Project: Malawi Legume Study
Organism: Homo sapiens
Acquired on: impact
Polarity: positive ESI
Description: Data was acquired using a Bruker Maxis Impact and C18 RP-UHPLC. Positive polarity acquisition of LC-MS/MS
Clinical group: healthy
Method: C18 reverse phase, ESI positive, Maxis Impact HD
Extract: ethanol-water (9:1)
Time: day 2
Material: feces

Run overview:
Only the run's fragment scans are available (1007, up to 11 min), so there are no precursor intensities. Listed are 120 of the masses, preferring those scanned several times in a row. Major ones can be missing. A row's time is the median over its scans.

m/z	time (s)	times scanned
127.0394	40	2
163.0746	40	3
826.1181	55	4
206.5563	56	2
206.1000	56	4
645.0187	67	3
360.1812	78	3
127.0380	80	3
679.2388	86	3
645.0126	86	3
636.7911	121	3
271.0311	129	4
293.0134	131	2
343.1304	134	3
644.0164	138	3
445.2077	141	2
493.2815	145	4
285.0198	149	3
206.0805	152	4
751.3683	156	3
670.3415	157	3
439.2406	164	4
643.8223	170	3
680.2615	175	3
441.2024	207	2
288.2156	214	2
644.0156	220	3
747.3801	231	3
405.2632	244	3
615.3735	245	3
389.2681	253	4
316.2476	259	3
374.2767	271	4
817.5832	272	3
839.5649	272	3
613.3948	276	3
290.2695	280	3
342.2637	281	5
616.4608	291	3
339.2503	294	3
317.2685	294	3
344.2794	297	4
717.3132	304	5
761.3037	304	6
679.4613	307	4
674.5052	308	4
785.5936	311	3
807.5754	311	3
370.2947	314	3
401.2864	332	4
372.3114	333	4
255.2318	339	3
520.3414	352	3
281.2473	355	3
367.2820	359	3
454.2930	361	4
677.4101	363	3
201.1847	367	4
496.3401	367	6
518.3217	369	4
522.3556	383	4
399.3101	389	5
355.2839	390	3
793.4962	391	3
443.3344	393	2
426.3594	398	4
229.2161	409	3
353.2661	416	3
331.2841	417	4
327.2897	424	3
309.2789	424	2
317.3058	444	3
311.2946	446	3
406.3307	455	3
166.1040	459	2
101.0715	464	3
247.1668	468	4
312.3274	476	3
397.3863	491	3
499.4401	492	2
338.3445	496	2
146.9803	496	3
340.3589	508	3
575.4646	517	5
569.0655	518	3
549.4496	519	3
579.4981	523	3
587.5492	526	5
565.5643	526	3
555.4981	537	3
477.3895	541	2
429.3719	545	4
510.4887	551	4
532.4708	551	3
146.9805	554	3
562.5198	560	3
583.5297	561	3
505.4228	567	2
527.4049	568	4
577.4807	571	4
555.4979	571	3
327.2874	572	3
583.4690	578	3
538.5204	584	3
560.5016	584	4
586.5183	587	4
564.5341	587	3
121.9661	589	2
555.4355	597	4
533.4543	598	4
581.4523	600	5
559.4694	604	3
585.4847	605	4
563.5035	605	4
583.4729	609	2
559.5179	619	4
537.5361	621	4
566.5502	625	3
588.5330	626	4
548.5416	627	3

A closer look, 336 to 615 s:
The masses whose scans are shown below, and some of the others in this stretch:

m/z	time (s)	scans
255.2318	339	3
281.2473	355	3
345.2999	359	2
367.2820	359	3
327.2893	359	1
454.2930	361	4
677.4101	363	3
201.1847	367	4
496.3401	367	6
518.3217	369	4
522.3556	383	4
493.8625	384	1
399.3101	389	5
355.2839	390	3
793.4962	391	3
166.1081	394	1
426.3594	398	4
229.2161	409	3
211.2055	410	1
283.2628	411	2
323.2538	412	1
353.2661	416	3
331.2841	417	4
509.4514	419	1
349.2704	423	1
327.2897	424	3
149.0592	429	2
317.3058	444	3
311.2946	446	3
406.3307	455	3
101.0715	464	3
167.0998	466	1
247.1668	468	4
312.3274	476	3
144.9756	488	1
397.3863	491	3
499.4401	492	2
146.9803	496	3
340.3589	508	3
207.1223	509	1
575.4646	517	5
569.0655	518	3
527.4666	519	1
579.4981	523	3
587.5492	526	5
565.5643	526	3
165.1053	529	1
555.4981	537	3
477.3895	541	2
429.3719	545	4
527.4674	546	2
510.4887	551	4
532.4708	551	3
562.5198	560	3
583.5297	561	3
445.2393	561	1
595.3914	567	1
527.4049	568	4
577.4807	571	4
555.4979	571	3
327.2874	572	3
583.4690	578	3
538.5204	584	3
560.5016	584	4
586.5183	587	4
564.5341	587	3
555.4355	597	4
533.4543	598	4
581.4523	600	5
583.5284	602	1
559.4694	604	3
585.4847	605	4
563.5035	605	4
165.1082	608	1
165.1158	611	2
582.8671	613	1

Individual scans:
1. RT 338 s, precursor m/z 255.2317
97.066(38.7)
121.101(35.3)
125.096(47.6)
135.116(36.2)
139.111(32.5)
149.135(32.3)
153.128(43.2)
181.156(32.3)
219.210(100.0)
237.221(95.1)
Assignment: Composition C16H31O2+; not identified further.
Annotated peaks: 121.101 C9H13+; 125.096 C8H13O+; 135.116 C10H15+; 139.111 C9H15O+; 153.128 C10H17O+; 219.210 C16H27+; 237.221 C16H29O+

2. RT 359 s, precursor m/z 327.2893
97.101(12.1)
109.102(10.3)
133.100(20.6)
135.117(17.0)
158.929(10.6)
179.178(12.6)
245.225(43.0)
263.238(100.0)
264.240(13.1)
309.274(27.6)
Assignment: Composition C20H39O3+; not identified further. Class: Fatty Acyls.
Annotated peaks: 97.101 C7H13+; 109.102 C8H13+; 135.117 C10H15+; 245.225 C18H29+; 263.238 C18H31O+

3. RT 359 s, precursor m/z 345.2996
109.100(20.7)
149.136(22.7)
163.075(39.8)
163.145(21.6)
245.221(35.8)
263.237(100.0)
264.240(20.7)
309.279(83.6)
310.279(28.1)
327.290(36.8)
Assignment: Likely formula C20H40O4 ([M+H]+, ion C20H41O4+).
Annotated peaks: 263.237 C18H31O+; 309.279 C20H37O2+; 327.290 C20H39O3+

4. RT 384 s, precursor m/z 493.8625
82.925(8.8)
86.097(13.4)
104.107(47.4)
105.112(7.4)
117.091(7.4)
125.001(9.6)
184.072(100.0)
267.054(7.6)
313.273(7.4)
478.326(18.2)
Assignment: By mass alone: 117.091 C6H13O2+, 104.107 C5H14NO+, 86.097 C5H12N+. Commonly read as 104.107 (choline), though other structures fit. Formula: undetermined. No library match.

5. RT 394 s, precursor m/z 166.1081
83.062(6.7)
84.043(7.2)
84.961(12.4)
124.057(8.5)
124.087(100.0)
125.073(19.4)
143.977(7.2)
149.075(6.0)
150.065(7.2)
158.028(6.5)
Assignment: Formula: undetermined. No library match.

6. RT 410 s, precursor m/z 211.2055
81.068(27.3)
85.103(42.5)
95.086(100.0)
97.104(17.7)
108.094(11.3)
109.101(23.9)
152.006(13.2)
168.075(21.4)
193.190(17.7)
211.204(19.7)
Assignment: Composition C14H27O+; not identified further. Some main peaks are unassigned, so the spectrum may be mixed.

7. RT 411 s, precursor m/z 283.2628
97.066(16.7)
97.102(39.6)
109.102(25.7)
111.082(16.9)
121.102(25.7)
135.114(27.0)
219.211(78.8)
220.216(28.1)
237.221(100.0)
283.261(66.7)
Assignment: A weak lead: FA 16:1 ethyl ester, C18H34O2, [M+H]+. This scan alone may not settle the call.
Annotated peaks: 97.102 C7H13+; 109.102 C8H13+; 121.102 C9H13+; 219.211 C16H27+; 237.221 C16H29O+; 283.261 C18H35O2+ precursor

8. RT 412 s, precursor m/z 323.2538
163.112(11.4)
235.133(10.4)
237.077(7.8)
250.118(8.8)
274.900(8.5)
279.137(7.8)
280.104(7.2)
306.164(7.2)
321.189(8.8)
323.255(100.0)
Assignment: Ion formula probably C18H36NaO3+. This ion alone may not settle the call.

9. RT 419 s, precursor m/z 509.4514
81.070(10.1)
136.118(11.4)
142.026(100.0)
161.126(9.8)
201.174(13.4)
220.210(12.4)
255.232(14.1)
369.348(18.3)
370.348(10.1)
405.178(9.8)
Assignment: By mass alone: 81.070 C6H9+. Formula: undetermined. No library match.

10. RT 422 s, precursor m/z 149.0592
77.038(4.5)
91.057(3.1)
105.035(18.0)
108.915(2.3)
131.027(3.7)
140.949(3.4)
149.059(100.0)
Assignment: Composition C9H9O2+; not identified further. Possibly formed in the source.

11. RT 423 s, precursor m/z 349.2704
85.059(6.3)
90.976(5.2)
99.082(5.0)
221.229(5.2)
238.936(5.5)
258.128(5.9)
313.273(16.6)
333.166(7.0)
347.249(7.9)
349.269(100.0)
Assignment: Composition C20H38NaO3+; not identified further. This ion alone may not settle the call.

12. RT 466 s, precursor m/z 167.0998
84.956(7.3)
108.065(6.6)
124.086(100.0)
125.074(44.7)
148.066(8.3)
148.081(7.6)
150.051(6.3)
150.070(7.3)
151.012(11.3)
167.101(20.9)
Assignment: Formula: undetermined. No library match.

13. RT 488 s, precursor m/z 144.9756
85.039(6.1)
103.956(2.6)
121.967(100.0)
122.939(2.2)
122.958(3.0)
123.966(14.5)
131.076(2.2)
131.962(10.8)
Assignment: Likely inorganic or metal-containing ion. This scan alone may not settle the call.

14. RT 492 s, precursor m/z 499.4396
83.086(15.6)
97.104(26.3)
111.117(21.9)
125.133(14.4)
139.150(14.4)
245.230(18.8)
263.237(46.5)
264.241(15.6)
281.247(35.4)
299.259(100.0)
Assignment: By mass alone: 125.133 C9H17+, 111.117 C8H15+, 83.086 C6H11+. Formula: undetermined. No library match.

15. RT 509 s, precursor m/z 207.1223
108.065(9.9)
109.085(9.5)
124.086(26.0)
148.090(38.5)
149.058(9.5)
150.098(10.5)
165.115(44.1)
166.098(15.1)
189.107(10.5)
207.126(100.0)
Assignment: By mass alone: 124.086 C6H10N3+. Formula: undetermined. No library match.

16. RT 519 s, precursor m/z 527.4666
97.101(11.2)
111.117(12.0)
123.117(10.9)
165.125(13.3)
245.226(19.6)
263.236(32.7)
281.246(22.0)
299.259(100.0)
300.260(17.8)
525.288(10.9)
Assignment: Ion formula probably C32H63O5+.
Annotated peaks: 97.101 C7H13+; 111.117 C8H15+; 123.117 C9H15+; 245.226 C18H29+; 263.236 C18H31O+; 281.246 C18H33O2+; 299.259 C18H35O3+
Possible structures for C32H62O5 [M+H]+ (probability): 0.04 2-(2-tetradecanoyloxyethoxy)ethyl tetradecanoate, CCCCCCCCCCCCCC(=O)OCCOCCOC(=O)CCCCCCCCCCCCC; 0.96 not listed

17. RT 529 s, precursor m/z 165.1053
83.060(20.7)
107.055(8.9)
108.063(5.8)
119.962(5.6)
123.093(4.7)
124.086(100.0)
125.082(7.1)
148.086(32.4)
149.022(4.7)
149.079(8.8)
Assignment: Formula: undetermined. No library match.

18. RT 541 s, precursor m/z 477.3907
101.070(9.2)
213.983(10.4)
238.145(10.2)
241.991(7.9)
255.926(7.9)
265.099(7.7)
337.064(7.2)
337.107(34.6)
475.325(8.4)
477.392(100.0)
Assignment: Ion formula probably C28H54NaO4+. This ion alone may not settle the call.

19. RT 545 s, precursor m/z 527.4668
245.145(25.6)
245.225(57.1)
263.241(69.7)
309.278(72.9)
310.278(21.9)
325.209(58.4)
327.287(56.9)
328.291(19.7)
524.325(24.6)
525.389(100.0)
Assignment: Ion formula probably C32H63O5+. Some main peaks are unassigned, so the spectrum may be mixed.

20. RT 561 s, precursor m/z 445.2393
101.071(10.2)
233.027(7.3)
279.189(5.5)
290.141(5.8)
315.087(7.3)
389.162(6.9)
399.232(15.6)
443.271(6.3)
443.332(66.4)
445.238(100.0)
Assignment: Neutral losses: CH2O2 to 399.232. By mass alone: 101.071 C4H9N2O+. Formula: undetermined. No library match.

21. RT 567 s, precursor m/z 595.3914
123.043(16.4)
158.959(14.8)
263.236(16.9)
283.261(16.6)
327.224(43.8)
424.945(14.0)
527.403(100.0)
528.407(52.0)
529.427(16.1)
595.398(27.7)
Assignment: Formula: undetermined. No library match.

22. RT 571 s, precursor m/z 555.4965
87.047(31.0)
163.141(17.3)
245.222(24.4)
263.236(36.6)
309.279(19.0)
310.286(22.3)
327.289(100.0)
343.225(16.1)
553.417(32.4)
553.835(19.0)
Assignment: Ion formula probably C34H67O5+. Some main peaks are unassigned, so the spectrum may be mixed.

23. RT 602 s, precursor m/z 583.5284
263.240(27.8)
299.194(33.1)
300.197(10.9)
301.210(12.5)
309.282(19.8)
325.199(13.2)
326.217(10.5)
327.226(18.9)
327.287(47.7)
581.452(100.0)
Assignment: Ion formula probably C36H71O5+.

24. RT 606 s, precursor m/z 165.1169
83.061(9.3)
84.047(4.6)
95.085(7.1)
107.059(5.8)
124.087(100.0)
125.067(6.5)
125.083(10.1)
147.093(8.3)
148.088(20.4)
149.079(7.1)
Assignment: Formula: undetermined. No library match.

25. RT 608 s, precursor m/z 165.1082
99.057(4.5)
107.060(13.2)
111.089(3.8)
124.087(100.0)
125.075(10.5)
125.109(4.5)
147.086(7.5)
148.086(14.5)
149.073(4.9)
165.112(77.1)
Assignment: Formula: undetermined. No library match.

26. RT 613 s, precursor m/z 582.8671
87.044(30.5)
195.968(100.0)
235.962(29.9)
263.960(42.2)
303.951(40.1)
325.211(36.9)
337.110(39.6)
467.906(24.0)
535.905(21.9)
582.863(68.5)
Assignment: By mass alone: 87.044 C4H7O2+. Formula: undetermined. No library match.

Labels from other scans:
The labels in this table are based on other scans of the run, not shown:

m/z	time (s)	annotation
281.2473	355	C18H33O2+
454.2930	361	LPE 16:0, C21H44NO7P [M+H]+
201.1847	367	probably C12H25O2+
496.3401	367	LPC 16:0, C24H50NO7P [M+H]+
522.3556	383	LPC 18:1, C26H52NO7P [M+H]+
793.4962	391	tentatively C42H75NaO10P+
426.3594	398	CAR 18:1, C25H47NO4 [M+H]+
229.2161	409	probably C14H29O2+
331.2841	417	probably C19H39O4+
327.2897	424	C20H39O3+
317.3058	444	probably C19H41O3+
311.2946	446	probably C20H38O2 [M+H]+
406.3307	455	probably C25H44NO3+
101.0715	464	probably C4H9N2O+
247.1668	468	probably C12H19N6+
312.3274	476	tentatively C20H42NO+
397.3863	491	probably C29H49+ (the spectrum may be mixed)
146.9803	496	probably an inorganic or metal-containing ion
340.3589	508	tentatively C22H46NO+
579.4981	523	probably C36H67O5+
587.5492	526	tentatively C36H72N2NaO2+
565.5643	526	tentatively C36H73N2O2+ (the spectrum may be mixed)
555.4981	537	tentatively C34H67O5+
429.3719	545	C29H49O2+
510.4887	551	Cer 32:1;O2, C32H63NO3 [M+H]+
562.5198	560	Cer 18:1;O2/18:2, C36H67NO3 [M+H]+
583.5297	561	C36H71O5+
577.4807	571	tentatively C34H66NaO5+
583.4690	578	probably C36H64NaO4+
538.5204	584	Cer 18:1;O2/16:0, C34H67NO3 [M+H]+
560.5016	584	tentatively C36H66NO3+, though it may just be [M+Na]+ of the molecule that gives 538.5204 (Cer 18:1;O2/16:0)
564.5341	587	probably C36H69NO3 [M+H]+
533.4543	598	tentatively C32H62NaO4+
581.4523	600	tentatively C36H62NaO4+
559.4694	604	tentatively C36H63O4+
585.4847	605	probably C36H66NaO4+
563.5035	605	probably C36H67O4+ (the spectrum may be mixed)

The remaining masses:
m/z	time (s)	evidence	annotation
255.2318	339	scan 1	C16H31O2+
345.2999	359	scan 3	probably C20H40O4 [M+H]+
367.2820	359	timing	probably [M+Na]+ of the molecule that gives 345.2999 (C20H40O4)
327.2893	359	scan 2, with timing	probably [M+H-H2O]+ of the molecule that gives 345.2999 (C20H40O4)
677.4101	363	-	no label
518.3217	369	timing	probably [M+Na]+ of the molecule that gives 496.3401 (LPC 16:0)
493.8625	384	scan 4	no label
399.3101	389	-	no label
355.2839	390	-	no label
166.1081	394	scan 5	no label
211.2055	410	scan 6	probably C14H27O+ (the spectrum may be mixed)
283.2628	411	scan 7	tentatively FA 16:1 ethyl ester, C18H34O2 [M+H]+
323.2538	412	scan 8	tentatively C18H36NaO3+
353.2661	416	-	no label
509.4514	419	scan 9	no label
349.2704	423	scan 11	probably C20H38NaO3+
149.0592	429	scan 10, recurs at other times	probably C9H9O2+ (perhaps background, or a peak's tail)
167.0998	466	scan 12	no label
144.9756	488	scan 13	probably an inorganic or metal-containing ion
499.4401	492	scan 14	no label
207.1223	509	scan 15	no label
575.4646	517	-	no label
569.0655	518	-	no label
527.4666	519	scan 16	tentatively C32H63O5+
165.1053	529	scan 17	no label
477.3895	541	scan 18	tentatively C28H54NaO4+
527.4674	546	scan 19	tentatively C32H63O5+ (the spectrum may be mixed)
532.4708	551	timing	probably [M+Na]+ of the molecule that gives 510.4887 (Cer 32:1;O2)
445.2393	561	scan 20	no label
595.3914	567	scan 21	no label
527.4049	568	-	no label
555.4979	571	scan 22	tentatively C34H67O5+ (the spectrum may be mixed)
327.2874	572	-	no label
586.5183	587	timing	probably [M+Na]+ of the molecule that gives 564.5341 (C36H69NO3)
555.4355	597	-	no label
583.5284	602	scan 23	tentatively C36H71O5+
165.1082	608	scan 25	no label
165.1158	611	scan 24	no label
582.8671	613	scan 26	no label

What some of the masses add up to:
- At 359 s, 3 masses probably come from one molecule, C20H40O4: 345.2999 [M+H]+, 367.2820 [M+Na]+ and 327.2893 [M+H-H2O]+.
- At 367 s, 2 masses probably come from one molecule, LPC 16:0 (C24H50NO7P): 496.3401 [M+H]+ and 518.3217 [M+Na]+.
- At 551 s, 2 masses probably come from one molecule, Cer 32:1;O2 (C32H63NO3): 510.4887 [M+H]+ and 532.4708 [M+Na]+.
- At 587 s, 2 masses probably come from one molecule, C36H69NO3: 564.5341 [M+H]+ and 586.5183 [M+Na]+.